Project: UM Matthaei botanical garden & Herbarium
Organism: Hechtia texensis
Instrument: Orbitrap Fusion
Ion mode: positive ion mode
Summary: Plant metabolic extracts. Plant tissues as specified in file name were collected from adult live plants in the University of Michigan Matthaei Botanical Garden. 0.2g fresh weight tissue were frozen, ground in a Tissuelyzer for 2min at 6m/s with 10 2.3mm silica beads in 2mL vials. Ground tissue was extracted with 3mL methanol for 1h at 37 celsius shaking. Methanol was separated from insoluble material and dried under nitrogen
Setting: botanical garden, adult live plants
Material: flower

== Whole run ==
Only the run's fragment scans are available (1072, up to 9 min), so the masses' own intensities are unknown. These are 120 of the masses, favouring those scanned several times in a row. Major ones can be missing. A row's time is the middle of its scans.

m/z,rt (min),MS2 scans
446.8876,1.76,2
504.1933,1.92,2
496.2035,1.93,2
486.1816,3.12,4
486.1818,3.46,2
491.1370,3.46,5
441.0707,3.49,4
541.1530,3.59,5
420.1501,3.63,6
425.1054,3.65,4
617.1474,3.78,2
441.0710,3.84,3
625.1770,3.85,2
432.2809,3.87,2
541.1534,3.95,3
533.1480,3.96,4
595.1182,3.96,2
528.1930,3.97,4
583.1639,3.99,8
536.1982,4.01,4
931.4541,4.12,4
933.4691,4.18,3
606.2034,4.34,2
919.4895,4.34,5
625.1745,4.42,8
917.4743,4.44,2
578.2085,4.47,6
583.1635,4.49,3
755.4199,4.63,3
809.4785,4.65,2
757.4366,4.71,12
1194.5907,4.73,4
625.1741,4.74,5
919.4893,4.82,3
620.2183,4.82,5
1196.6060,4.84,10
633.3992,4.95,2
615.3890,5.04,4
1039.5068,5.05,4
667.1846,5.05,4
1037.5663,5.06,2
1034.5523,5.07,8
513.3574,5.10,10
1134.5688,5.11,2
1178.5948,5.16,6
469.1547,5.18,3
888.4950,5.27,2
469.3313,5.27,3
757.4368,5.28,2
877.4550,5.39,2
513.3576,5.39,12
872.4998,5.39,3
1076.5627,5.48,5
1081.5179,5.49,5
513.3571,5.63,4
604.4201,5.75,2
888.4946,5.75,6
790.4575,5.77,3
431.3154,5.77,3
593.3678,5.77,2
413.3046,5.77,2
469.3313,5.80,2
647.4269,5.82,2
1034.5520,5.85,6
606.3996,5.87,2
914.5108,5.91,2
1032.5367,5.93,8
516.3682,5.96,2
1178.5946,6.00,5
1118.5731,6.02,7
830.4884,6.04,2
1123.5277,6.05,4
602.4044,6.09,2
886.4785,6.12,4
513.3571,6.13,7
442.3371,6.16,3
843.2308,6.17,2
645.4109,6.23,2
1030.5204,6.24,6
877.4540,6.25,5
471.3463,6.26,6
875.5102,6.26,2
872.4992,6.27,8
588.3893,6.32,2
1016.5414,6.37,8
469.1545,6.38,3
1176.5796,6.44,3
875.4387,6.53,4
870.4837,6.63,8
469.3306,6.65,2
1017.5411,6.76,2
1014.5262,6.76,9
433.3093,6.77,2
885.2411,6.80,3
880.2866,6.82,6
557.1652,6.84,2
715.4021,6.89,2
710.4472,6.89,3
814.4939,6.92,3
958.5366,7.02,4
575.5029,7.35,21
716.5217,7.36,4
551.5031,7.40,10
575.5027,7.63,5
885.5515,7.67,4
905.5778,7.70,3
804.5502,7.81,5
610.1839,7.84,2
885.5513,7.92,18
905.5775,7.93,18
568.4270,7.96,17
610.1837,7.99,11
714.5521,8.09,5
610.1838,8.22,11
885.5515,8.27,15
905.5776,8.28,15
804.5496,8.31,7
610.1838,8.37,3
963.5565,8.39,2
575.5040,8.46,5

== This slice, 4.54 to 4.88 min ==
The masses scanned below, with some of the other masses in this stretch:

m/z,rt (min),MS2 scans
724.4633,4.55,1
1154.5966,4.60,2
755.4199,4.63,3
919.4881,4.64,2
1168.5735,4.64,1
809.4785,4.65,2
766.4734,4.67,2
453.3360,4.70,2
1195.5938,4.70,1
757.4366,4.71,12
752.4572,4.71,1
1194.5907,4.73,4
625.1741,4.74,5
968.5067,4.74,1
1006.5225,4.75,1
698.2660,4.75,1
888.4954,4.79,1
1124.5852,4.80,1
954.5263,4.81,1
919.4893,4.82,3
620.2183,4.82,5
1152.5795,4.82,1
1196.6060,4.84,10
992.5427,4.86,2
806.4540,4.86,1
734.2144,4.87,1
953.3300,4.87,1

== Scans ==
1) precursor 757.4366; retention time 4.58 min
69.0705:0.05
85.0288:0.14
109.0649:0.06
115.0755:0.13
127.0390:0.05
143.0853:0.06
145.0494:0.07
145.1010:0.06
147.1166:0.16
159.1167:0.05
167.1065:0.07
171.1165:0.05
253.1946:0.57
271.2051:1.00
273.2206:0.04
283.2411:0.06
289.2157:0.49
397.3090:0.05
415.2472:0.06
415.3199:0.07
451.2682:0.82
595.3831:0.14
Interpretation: Ion C39H65O14+, likely [M+H]+ of C39H64O14; structure open.
Peaks:
69.0705 C5H9+
85.0288 C4H5O2+
109.0649 C7H9O+
115.0755 C6H11O2+
143.0853 C11H11+
145.0494 C6H9O4+
145.1010 C11H13+
147.1166 C11H15+
159.1167 C12H15+
167.1065 C10H15O2+
171.1165 C13H15+
253.1946 C19H25+
271.2051 C19H27O+
273.2206 C19H29O+
283.2411 C21H31+
289.2157 C19H29O2+
397.3090 C27H41O2+
415.2472 C25H35O5+
415.3199 C27H43O3+
451.2682 C25H39O7+
595.3831 C33H55O9+

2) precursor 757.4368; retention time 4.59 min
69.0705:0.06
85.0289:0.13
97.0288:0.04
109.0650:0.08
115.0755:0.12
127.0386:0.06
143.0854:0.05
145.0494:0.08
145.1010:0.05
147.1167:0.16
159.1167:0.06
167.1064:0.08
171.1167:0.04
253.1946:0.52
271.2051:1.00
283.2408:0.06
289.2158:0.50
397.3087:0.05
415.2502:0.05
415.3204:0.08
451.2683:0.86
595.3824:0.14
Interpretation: Ion C39H65O14+, likely [M+H]+ of C39H64O14; structure open. Likely class: Steroids and steroid derivatives.
Peaks:
69.0705 C5H9+
85.0289 C4H5O2+
97.0288 C5H5O2+
109.0650 C7H9O+
115.0755 C6H11O2+
143.0854 C11H11+
145.0494 C6H9O4+
145.1010 C11H13+
147.1167 C11H15+
159.1167 C12H15+
167.1064 C10H15O2+
171.1167 C13H15+
253.1946 C19H25+
271.2051 C19H27O+
289.2158 C19H29O2+
397.3087 C27H41O2+
415.2502 C25H35O5+
415.3204 C27H43O3+
451.2683 C25H39O7+
595.3824 C33H55O9+

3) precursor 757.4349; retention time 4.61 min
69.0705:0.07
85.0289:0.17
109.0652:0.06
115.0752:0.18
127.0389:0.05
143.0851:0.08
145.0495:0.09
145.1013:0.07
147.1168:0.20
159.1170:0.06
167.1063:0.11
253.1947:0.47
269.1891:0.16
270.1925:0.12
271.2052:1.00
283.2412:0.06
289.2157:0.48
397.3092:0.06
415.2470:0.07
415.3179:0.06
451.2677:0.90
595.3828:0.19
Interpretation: Ion C39H65O14+, likely [M+H]+ of C39H64O14; structure open. Likely class: Steroids and steroid derivatives.
Peaks:
69.0705 C5H9+
85.0289 C4H5O2+
109.0652 C7H9O+
115.0752 C6H11O2+
143.0851 C11H11+
145.0495 C6H9O4+
145.1013 C11H13+
147.1168 C11H15+
159.1170 C12H15+
167.1063 C10H15O2+
253.1947 C19H25+
269.1891 C19H25O+
271.2052 C19H27O+
283.2412 C21H31+
289.2157 C19H29O2+
397.3092 C27H41O2+
415.2470 C25H35O5+
451.2677 C25H39O7+
595.3828 C33H55O9+

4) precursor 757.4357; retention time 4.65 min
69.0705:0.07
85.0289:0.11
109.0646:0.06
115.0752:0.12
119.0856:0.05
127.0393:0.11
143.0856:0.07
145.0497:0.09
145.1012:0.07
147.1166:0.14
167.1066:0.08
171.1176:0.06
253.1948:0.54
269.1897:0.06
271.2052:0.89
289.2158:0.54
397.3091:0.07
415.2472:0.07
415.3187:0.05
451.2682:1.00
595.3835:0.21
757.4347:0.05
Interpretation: Ion C39H65O14+, likely [M+H]+ of C39H64O14; structure open.
Peaks:
69.0705 C5H9+
85.0289 C4H5O2+
109.0646 C7H9O+
115.0752 C6H11O2+
119.0856 C9H11+
143.0856 C11H11+
145.0497 C6H9O4+
145.1012 C11H13+
147.1166 C11H15+
167.1066 C10H15O2+
171.1176 C13H15+
253.1948 C19H25+
269.1897 C19H25O+
271.2052 C19H27O+
289.2158 C19H29O2+
397.3091 C27H41O2+
415.2472 C25H35O5+
451.2682 C25H39O7+
595.3835 C33H55O9+
757.4347 C39H65O14+ (precursor)

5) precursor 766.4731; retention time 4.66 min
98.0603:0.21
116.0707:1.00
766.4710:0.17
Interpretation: Best ion formula, uncertain: C41H68NO12+.
Peaks:
98.0603 C5H8NO+
116.0707 C5H10NO2+
766.4710 C41H68NO12+ (precursor)

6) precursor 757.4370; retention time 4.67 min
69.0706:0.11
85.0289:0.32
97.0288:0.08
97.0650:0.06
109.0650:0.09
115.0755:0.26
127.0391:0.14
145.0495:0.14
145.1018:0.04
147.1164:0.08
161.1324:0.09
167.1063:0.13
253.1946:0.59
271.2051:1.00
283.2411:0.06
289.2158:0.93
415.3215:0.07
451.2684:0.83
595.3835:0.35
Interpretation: Composition C39H65O14+; not identified further.
Peaks:
69.0706 C5H9+
85.0289 C4H5O2+
97.0288 C5H5O2+
97.0650 C6H9O+
109.0650 C7H9O+
115.0755 C6H11O2+
145.0495 C6H9O4+
145.1018 C11H13+
147.1164 C11H15+
161.1324 C12H17+
167.1063 C10H15O2+
253.1946 C19H25+
271.2051 C19H27O+
283.2411 C21H31+
289.2158 C19H29O2+
415.3215 C27H43O3+
451.2684 C25H39O7+
595.3835 C33H55O9+

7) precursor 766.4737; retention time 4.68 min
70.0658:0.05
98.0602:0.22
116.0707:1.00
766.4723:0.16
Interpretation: Best ion formula, uncertain: C41H68NO12+.
Peaks:
70.0658 C4H8N+
98.0602 C5H8NO+
116.0707 C5H10NO2+
766.4723 C41H68NO12+ (precursor)

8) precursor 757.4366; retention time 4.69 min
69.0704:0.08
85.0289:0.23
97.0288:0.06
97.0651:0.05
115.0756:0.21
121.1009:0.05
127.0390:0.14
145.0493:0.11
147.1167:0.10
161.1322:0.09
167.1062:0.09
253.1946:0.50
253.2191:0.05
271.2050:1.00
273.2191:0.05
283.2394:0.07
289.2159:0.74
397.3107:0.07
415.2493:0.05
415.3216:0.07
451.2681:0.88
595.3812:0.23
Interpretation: Ion C39H65O14+, likely [M+H]+ of C39H64O14; structure open. Likely class: Steroids and steroid derivatives.
Peaks:
69.0704 C5H9+
85.0289 C4H5O2+
97.0288 C5H5O2+
97.0651 C6H9O+
115.0756 C6H11O2+
121.1009 C9H13+
145.0493 C6H9O4+
147.1167 C11H15+
161.1322 C12H17+
167.1062 C10H15O2+
253.1946 C19H25+
271.2050 C19H27O+
289.2159 C19H29O2+
397.3107 C27H41O2+
415.2493 C25H35O5+
415.3216 C27H43O3+
451.2681 C25H39O7+

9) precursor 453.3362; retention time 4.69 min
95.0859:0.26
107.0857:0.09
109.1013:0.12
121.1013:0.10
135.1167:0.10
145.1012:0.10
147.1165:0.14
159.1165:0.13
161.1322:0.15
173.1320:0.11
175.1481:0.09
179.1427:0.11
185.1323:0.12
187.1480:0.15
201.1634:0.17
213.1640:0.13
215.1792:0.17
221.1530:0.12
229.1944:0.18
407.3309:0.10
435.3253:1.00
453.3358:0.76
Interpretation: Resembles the [M+H-H2O]+ spectrum of Maslinic acid (CC1(C)CCC2(C(=O)O)CCC3(C)C(=CCC4C5(C)CC(O)C(O)C(C)(C)C5CCC43C)C2C1, m/z 455.3520); the precursor differs by -H2. That gives C30H45O3+. The formula is firmer than the structure.
Peaks:
95.0859 C7H11+
107.0857 C8H11+
109.1013 C8H13+
121.1013 C9H13+
135.1167 C10H15+
145.1012 C11H13+
147.1165 C11H15+
159.1165 C12H15+
161.1322 C12H17+
173.1320 C13H17+
175.1481 C13H19+
185.1323 C14H17+
187.1480 C14H19+
201.1634 C15H21+
213.1640 C16H21+
215.1792 C16H23+
229.1944 C17H25+
407.3309 C29H43O+ loss of CH2O2
435.3253 C30H43O2+ loss of H2O
453.3358 C30H45O3+ (precursor)

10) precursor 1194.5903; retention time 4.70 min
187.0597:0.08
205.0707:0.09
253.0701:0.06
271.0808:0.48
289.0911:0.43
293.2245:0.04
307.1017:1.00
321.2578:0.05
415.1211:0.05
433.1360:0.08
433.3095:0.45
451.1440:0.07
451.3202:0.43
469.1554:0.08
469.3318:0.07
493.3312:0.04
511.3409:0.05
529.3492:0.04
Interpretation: Best ion formula, uncertain: C56H92NO26+.
Peaks:
187.0597 C8H11O5+
205.0707 C8H13O6+
253.0701 C12H13O6+
271.0808 C12H15O7+
289.0911 C12H17O8+
307.1017 C12H19O9+
321.2578 C24H33+
433.1360 C18H25O12+
433.3095 C30H41O2+
451.1440 C18H27O13+
451.3202 C30H43O3+
469.1554 C18H29O14+
469.3318 C30H45O4+
493.3312 C32H45O4+
511.3409 C32H47O5+

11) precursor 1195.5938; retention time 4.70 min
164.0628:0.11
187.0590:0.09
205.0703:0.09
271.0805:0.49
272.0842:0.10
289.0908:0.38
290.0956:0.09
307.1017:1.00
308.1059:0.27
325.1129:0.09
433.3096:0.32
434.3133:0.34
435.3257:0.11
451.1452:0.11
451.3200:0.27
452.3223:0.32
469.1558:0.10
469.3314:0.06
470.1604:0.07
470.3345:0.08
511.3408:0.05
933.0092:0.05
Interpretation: Composition C56H92NO26+; not identified further. The selected precursor is its M+1 isotope peak.

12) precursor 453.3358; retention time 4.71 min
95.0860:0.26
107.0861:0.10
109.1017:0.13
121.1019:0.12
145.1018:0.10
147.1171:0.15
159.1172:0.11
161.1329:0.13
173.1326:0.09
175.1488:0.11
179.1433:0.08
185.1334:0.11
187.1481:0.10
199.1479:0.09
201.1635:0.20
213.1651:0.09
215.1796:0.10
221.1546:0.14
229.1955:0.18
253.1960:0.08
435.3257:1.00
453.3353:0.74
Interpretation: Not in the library, but it fragments like Betulonic acid (C=C(C)C1CCC2(C(=O)O)CCC3(C)C(CCC4C5(C)CCC(=O)C(C)(C)C5CCC43C)C12) offset by -2.0157 = -H2. Formula C30H44O3, [M+H]+. The formula is firmer than the structure.
Peaks:
95.0860 C7H11+
107.0861 C8H11+
109.1017 C8H13+
121.1019 C9H13+
145.1018 C11H13+
147.1171 C11H15+
159.1172 C12H15+
161.1329 C12H17+
173.1326 C13H17+
175.1488 C13H19+
185.1334 C14H17+
187.1481 C14H19+
199.1479 C15H19+
201.1635 C15H21+
213.1651 C16H21+
215.1796 C16H23+
253.1960 C19H25+
435.3257 C30H43O2+ loss of H2O
453.3353 C30H45O3+ (precursor)

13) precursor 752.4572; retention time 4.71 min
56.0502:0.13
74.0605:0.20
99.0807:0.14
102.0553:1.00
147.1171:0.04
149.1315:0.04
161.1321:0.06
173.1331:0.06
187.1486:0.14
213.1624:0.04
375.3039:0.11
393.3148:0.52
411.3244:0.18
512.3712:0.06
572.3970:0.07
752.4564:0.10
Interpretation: Candidate ion formulas, none certain: C40H66NO12+ 0.51. Under C40H66NO12+: assigned product ions: 572.3970 C34H54NO6+, 411.3244 C28H43O2+, 393.3148 C28H41O+, 375.3039 C28H39+, 187.1486 C14H19+, 173.1331 C13H17+, 161.1321 C12H17+, 147.1171 C11H15+, 102.0553 C4H8NO2+, 99.0807 C6H11O+, 74.0605 C3H8NO+, 56.0502 C3H6N+.

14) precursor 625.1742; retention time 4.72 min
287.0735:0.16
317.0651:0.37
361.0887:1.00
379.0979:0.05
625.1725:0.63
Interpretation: Ion C26H34NaO16+, likely [M+Na]+ of C26H34O16; structure open. Likely class: Cinnamic acids and derivatives.
Peaks:
287.0735 C10H16NaO8+
361.0887 C16H18NaO8+
625.1725 C26H34NaO16+ (precursor)

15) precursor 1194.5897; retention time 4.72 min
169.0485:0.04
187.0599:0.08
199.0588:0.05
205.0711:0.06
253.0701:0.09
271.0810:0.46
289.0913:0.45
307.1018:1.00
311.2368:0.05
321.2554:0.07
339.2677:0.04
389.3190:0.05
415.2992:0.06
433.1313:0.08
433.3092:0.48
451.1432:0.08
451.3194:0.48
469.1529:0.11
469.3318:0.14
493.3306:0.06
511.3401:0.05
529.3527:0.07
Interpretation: Best ion formula, uncertain: C56H92NO26+.
Peaks:
187.0599 C8H11O5+
205.0711 C8H13O6+
253.0701 C12H13O6+
271.0810 C12H15O7+
289.0913 C12H17O8+
307.1018 C12H19O9+
311.2368 C22H31O+
339.2677 C24H35O+
389.3190 C29H41+
415.2992 C30H39O+
433.3092 C30H41O2+
451.1432 C18H27O13+
451.3194 C30H43O3+
469.1529 C28H23NO6+•
469.3318 C30H45O4+
493.3306 C32H45O4+
511.3401 C32H47O5+

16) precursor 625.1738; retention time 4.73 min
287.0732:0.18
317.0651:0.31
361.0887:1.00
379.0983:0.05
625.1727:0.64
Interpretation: Ion C26H34NaO16+, likely [M+Na]+ of C26H34O16; structure open.
Peaks:
287.0732 C10H16NaO8+
361.0887 C16H18NaO8+
625.1727 C26H34NaO16+ (precursor)

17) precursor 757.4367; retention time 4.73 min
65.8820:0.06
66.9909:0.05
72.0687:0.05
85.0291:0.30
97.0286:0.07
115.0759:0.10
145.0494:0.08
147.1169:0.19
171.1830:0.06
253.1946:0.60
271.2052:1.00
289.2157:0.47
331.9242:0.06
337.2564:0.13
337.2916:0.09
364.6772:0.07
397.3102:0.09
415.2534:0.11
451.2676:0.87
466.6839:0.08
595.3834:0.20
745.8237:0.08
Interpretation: Ion C39H65O14+, likely [M+H]+ of C39H64O14; structure open. Likely class: Steroids and steroid derivatives.
Peaks:
85.0291 C4H5O2+
97.0286 C5H5O2+
115.0759 C6H11O2+
145.0494 C6H9O4+
147.1169 C11H15+
253.1946 C19H25+
271.2052 C19H27O+
289.2157 C19H29O2+
397.3102 C27H41O2+
415.2534 C18H39O10+
451.2676 C25H39O7+
595.3834 C33H55O9+

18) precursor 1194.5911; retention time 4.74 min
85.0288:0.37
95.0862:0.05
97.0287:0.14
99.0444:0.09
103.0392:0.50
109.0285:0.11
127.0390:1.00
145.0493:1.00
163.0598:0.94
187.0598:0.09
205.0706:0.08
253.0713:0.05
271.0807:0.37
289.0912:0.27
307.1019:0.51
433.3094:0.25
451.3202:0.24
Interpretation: Ion C56H92NO26+, likely [M+NH4]+ of C56H88O26; structure open.
Peaks:
85.0288 C4H5O2+
95.0862 C7H11+
97.0287 C5H5O2+
99.0444 C5H7O2+
103.0392 C4H7O3+
109.0285 C6H5O2+
145.0493 C6H9O4+
163.0598 C6H11O5+
187.0598 C8H11O5+
205.0706 C8H13O6+
253.0713 C12H13O6+
271.0807 C12H15O7+
289.0912 C12H17O8+
307.1019 C12H19O9+
433.3094 C30H41O2+
451.3202 C30H43O3+

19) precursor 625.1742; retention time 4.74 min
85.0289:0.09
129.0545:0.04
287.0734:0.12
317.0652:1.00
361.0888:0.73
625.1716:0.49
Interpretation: Ion C26H34NaO16+, likely [M+Na]+ of C26H34O16; structure open. Another ion of the same compound would help confirm this.
Peaks:
85.0289 C4H5O2+
129.0545 C6H9O3+
287.0734 C10H16NaO8+
317.0652 C16H13O7+
361.0888 C16H18NaO8+
625.1716 C26H34NaO16+ (precursor)

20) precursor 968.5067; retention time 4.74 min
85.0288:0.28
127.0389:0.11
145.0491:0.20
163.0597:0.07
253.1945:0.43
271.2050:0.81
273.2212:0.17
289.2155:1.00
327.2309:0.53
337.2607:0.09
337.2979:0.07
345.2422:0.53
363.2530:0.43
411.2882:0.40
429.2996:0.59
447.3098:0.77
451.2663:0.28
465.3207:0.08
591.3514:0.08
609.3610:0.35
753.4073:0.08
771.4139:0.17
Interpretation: Ion C45H78NO21+, likely [M+NH4]+ of C45H74O21; structure open. Likely class: Steroids and steroid derivatives.
Peaks:
85.0288 C4H5O2+
145.0491 C6H9O4+
163.0597 C6H11O5+
253.1945 C19H25+
271.2050 C19H27O+
273.2212 C19H29O+
289.2155 C19H29O2+
327.2309 C22H31O2+
345.2422 C22H33O3+
363.2530 C22H35O4+
411.2882 C27H39O3+
429.2996 C27H41O4+
447.3098 C27H43O5+
465.3207 C27H45O6+
591.3514 C33H51O9+
609.3610 C33H53O10+
771.4139 C39H63O15+

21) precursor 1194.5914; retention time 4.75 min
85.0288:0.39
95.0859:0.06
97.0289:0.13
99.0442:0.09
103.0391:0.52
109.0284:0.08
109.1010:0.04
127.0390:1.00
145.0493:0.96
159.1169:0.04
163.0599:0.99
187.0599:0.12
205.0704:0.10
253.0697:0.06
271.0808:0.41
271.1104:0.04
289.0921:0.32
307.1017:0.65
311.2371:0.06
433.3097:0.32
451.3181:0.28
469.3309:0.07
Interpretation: Ion C56H92NO26+, likely [M+NH4]+ of C56H88O26; structure open.
Peaks:
85.0288 C4H5O2+
95.0859 C7H11+
97.0289 C5H5O2+
99.0442 C5H7O2+
103.0391 C4H7O3+
109.0284 C6H5O2+
109.1010 C8H13+
145.0493 C6H9O4+
159.1169 C12H15+
163.0599 C6H11O5+
187.0599 C8H11O5+
205.0704 C8H13O6+
253.0697 C12H13O6+
271.0808 C12H15O7+
289.0921 C12H17O8+
307.1017 C12H19O9+
311.2371 C22H31O+
433.3097 C30H41O2+
469.3309 C30H45O4+

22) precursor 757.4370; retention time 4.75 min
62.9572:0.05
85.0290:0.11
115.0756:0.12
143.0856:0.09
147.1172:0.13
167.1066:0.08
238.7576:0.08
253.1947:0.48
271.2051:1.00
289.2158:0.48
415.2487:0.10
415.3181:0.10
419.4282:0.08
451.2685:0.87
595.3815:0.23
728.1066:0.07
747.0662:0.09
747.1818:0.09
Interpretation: Ion C39H65O14+, likely [M+H]+ of C39H64O14; structure open.
Peaks:
85.0290 C4H5O2+
115.0756 C6H11O2+
143.0856 C11H11+
147.1172 C11H15+
167.1066 C10H15O2+
253.1947 C19H25+
271.2051 C19H27O+
289.2158 C19H29O2+
415.2487 C25H35O5+
451.2685 C25H39O7+

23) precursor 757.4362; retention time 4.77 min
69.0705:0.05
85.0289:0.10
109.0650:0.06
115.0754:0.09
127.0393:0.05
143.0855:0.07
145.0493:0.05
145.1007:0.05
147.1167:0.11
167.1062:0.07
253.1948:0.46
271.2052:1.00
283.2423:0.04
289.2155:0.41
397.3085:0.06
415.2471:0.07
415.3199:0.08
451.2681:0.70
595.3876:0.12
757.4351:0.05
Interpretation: Ion C39H65O14+, likely [M+H]+ of C39H64O14; structure open. Likely class: Steroids and steroid derivatives.
Peaks:
69.0705 C5H9+
85.0289 C4H5O2+
109.0650 C7H9O+
115.0754 C6H11O2+
143.0855 C11H11+
145.0493 C6H9O4+
145.1007 C11H13+
147.1167 C11H15+
167.1062 C10H15O2+
253.1948 C19H25+
271.2052 C19H27O+
283.2423 C21H31+
289.2155 C19H29O2+
397.3085 C27H41O2+
415.2471 C25H35O5+
415.3199 C27H43O3+
451.2681 C25H39O7+
595.3876 C33H55O9+
757.4351 C39H65O14+ (precursor)

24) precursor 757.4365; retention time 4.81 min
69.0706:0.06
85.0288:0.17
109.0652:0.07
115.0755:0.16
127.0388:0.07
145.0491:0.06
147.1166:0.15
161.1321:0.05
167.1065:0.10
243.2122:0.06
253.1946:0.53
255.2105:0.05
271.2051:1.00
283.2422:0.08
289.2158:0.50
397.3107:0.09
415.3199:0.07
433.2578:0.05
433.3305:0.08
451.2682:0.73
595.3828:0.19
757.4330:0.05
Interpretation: Ion C39H65O14+, likely [M+H]+ of C39H64O14; structure open.
Peaks:
69.0706 C5H9+
85.0288 C4H5O2+
109.0652 C7H9O+
115.0755 C6H11O2+
145.0491 C6H9O4+
147.1166 C11H15+
161.1321 C12H17+
167.1065 C10H15O2+
243.2122 C18H27+
253.1946 C19H25+
255.2105 C19H27+
271.2051 C19H27O+
283.2422 C21H31+
289.2158 C19H29O2+
397.3107 C27H41O2+
415.3199 C27H43O3+
433.2578 C25H37O6+
433.3305 C27H45O4+
451.2682 C25H39O7+
595.3828 C33H55O9+
757.4330 C39H65O14+ (precursor)

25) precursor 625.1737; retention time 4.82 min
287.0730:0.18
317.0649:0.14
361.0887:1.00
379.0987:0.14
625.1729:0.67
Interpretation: Ion C26H34NaO16+, likely [M+Na]+ of C26H34O16; structure open. Likely class: Cinnamic acids and derivatives.
Peaks:
287.0730 C10H16NaO8+
361.0887 C16H18NaO8+
379.0987 C16H20NaO9+
625.1729 C26H34NaO16+ (precursor)

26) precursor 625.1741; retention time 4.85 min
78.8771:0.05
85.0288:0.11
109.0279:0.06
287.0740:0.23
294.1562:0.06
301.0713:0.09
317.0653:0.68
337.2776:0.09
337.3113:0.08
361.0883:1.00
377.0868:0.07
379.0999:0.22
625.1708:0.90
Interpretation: Ion C26H34NaO16+, likely [M+Na]+ of C26H34O16; structure open. Likely class: Cinnamic acids and derivatives.
Peaks:
85.0288 C4H5O2+
109.0279 C6H5O2+
287.0740 C10H16NaO8+
301.0713 C16H13O6+
317.0653 C16H13O7+
361.0883 C16H18NaO8+
377.0868 C18H17O9+
379.0999 C16H20NaO9+
625.1708 C26H34NaO16+ (precursor)

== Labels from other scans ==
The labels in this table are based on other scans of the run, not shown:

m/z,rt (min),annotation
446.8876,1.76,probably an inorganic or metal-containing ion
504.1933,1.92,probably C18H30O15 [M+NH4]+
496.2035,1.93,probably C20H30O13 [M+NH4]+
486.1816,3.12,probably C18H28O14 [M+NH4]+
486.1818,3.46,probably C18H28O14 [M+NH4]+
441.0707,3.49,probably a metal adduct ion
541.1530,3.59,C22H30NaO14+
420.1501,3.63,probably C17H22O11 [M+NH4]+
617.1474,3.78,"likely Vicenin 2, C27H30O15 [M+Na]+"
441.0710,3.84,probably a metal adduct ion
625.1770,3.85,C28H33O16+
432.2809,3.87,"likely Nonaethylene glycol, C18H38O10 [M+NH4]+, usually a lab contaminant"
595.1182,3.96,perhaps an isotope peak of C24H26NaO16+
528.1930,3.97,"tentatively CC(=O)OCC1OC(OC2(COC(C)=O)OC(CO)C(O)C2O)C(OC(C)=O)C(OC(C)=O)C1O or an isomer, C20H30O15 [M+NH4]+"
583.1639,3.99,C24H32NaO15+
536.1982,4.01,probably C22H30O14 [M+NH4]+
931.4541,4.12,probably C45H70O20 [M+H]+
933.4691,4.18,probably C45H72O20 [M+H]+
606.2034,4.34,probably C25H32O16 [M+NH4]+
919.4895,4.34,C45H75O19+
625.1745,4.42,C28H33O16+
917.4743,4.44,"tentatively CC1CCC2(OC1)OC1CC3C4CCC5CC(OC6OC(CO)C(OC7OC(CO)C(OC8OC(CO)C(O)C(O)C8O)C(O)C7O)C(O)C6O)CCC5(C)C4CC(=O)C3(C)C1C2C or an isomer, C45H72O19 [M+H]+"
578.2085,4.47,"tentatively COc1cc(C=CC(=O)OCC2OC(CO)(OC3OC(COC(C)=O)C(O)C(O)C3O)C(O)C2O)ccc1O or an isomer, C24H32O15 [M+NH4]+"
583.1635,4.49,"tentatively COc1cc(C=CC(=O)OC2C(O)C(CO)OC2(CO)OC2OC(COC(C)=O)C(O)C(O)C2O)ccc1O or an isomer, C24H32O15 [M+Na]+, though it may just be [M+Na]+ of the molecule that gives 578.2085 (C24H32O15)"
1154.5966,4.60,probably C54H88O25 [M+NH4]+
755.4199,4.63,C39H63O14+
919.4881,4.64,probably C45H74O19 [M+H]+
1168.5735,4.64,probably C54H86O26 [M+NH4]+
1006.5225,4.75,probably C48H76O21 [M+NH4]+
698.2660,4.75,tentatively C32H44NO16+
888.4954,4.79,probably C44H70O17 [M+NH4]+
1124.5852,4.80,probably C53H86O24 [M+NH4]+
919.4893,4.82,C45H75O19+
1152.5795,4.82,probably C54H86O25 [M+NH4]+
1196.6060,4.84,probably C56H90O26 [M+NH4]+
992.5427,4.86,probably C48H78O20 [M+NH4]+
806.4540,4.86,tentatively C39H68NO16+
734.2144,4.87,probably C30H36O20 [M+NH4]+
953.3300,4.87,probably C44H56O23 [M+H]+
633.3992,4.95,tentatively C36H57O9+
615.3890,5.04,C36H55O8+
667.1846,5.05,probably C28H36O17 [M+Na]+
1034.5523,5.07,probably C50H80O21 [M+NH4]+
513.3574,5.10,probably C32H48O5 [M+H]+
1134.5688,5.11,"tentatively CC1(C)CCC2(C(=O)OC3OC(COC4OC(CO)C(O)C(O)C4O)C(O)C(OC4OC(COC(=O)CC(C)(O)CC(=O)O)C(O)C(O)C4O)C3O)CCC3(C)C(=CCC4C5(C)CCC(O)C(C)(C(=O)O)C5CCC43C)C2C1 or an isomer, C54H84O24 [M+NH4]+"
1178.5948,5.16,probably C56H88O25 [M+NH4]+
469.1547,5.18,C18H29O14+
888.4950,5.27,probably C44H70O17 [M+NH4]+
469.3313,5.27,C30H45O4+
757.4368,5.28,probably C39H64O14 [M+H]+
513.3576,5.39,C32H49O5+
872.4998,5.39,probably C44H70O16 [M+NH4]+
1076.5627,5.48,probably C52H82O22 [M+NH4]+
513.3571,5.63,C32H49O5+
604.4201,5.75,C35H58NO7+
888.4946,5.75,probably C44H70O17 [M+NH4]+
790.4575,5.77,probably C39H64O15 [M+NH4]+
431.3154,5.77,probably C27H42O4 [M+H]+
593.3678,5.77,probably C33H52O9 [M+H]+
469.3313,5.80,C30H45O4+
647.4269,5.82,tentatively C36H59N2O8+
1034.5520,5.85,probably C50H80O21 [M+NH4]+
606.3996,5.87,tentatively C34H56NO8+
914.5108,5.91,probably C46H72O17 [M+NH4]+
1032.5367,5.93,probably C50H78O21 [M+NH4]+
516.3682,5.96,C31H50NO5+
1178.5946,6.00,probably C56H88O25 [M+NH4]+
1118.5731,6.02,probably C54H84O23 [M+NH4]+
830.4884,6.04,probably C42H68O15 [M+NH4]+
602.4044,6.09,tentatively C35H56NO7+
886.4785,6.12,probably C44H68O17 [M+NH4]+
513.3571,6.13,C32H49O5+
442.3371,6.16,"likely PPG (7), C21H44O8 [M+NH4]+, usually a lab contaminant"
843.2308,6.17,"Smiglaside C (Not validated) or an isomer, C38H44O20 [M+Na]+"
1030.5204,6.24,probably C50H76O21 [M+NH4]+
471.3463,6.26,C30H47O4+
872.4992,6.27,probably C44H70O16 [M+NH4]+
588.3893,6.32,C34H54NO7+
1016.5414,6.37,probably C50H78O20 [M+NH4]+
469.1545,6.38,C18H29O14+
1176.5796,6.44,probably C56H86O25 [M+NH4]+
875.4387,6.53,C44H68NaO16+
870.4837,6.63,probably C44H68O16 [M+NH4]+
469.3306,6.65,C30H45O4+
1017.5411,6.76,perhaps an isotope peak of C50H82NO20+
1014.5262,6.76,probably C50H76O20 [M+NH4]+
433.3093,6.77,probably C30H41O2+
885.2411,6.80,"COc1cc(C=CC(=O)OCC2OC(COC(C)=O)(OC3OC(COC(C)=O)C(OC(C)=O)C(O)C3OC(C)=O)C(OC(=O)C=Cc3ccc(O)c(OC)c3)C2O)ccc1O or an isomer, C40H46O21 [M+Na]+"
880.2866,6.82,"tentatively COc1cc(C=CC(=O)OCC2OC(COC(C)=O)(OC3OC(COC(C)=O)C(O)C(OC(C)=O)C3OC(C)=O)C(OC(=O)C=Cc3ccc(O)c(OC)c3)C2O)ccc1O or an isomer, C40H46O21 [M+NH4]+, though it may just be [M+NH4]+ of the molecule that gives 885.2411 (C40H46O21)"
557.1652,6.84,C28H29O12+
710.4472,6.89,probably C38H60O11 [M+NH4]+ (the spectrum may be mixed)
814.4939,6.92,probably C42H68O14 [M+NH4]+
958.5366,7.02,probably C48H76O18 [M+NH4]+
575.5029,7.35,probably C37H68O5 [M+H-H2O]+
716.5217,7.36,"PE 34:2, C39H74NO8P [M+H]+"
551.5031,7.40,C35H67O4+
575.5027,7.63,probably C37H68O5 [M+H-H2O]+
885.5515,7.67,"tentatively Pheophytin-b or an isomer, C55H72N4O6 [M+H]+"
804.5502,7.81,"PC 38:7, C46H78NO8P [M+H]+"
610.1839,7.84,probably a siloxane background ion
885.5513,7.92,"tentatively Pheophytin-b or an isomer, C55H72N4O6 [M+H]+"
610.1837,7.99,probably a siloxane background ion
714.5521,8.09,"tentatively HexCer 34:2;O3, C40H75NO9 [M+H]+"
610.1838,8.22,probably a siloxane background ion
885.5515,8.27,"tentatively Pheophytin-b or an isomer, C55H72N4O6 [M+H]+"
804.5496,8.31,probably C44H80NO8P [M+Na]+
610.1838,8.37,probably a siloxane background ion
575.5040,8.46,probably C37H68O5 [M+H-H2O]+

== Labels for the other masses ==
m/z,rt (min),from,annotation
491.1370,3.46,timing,probably [M+Na]+ of the molecule that gives 486.1818 (C18H28O14)
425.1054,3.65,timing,probably [M+Na]+ of the molecule that gives 420.1501 (C17H22O11)
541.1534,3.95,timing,probably [M+Na]+ of the molecule that gives 536.1982 (C22H30O14)
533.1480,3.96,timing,probably [M+Na]+ of the molecule that gives 528.1930 (C20H30O15)
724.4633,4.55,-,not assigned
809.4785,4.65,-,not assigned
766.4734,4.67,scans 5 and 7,tentatively C41H68NO12+
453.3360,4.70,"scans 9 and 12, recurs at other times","probably C30H44O3 [M+H]+ (perhaps background, or a peak's tail)"
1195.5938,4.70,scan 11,perhaps an isotope peak of C56H92NO26+
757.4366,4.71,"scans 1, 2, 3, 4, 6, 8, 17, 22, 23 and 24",probably C39H64O14 [M+H]+
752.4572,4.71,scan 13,not assigned
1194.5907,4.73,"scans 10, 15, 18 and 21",probably C56H88O26 [M+NH4]+
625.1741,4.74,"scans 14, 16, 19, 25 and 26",probably C26H34O16 [M+Na]+
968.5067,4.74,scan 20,probably C45H74O21 [M+NH4]+
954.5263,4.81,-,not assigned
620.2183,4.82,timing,probably [M+NH4]+ of the molecule that gives 625.1741 (C26H34O16)
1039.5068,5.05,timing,probably [M+Na]+ of the molecule that gives 1034.5523 (C50H80O21)
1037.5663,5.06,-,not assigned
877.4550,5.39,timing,probably [M+Na]+ of the molecule that gives 872.4998 (C44H70O16)
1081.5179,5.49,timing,probably [M+Na]+ of the molecule that gives 1076.5627 (C52H82O22)
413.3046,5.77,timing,probably [M+H-H2O]+ of the molecule that gives 431.3154 (C27H42O4)
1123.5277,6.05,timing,probably [M+Na]+ of the molecule that gives 1118.5731 (C54H84O23)
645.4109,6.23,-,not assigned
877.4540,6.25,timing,probably [M+Na]+ of the molecule that gives 872.4992 (C44H70O16)
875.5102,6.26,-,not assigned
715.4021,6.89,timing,probably [M+Na]+ of the molecule that gives 710.4472 (C38H60O11)
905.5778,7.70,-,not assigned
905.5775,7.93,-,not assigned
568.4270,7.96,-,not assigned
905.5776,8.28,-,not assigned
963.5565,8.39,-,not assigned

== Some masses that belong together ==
- At 3.46 min, 2 masses probably come from one molecule, C18H28O14: 486.1818 [M+NH4]+ and 491.1370 [M+Na]+.
- At 3.63 min, 2 masses probably come from one molecule, C17H22O11: 420.1501 [M+NH4]+ and 425.1054 [M+Na]+.
- At 3.97 min, 2 masses probably come from one molecule, tentatively CC(=O)OCC1OC(OC2(COC(C)=O)OC(CO)C(O)C2O)C(OC(C)=O)C(OC(C)=O)C1O or an isomer (C20H30O15): 528.1930 [M+NH4]+ and 533.1480 [M+Na]+.
- At 4.01 min, 2 masses probably come from one molecule, C22H30O14: 536.1982 [M+NH4]+ and 541.1534 [M+Na]+.
- At 4.74 min, 2 masses probably come from one molecule, C26H34O16: 625.1741 [M+Na]+ and 620.2183 [M+NH4]+.
- At 5.07 min, 2 masses probably come from one molecule, C50H80O21: 1034.5523 [M+NH4]+ and 1039.5068 [M+Na]+.
- At 5.39 min, 2 masses probably come from one molecule, C44H70O16: 872.4998 [M+NH4]+ and 877.4550 [M+Na]+.
- At 5.48 min, 2 masses probably come from one molecule, C52H82O22: 1076.5627 [M+NH4]+ and 1081.5179 [M+Na]+.
- At 5.77 min, 2 masses probably come from one molecule, C27H42O4: 431.3154 [M+H]+ and 413.3046 [M+H-H2O]+.
- At 6.02 min, 2 masses probably come from one molecule, C54H84O23: 1118.5731 [M+NH4]+ and 1123.5277 [M+Na]+.
- At 6.27 min, 2 masses probably come from one molecule, C44H70O16: 872.4992 [M+NH4]+ and 877.4540 [M+Na]+.
- At 6.89 min, 2 masses probably come from one molecule, C38H60O11: 710.4472 [M+NH4]+ and 715.4021 [M+Na]+.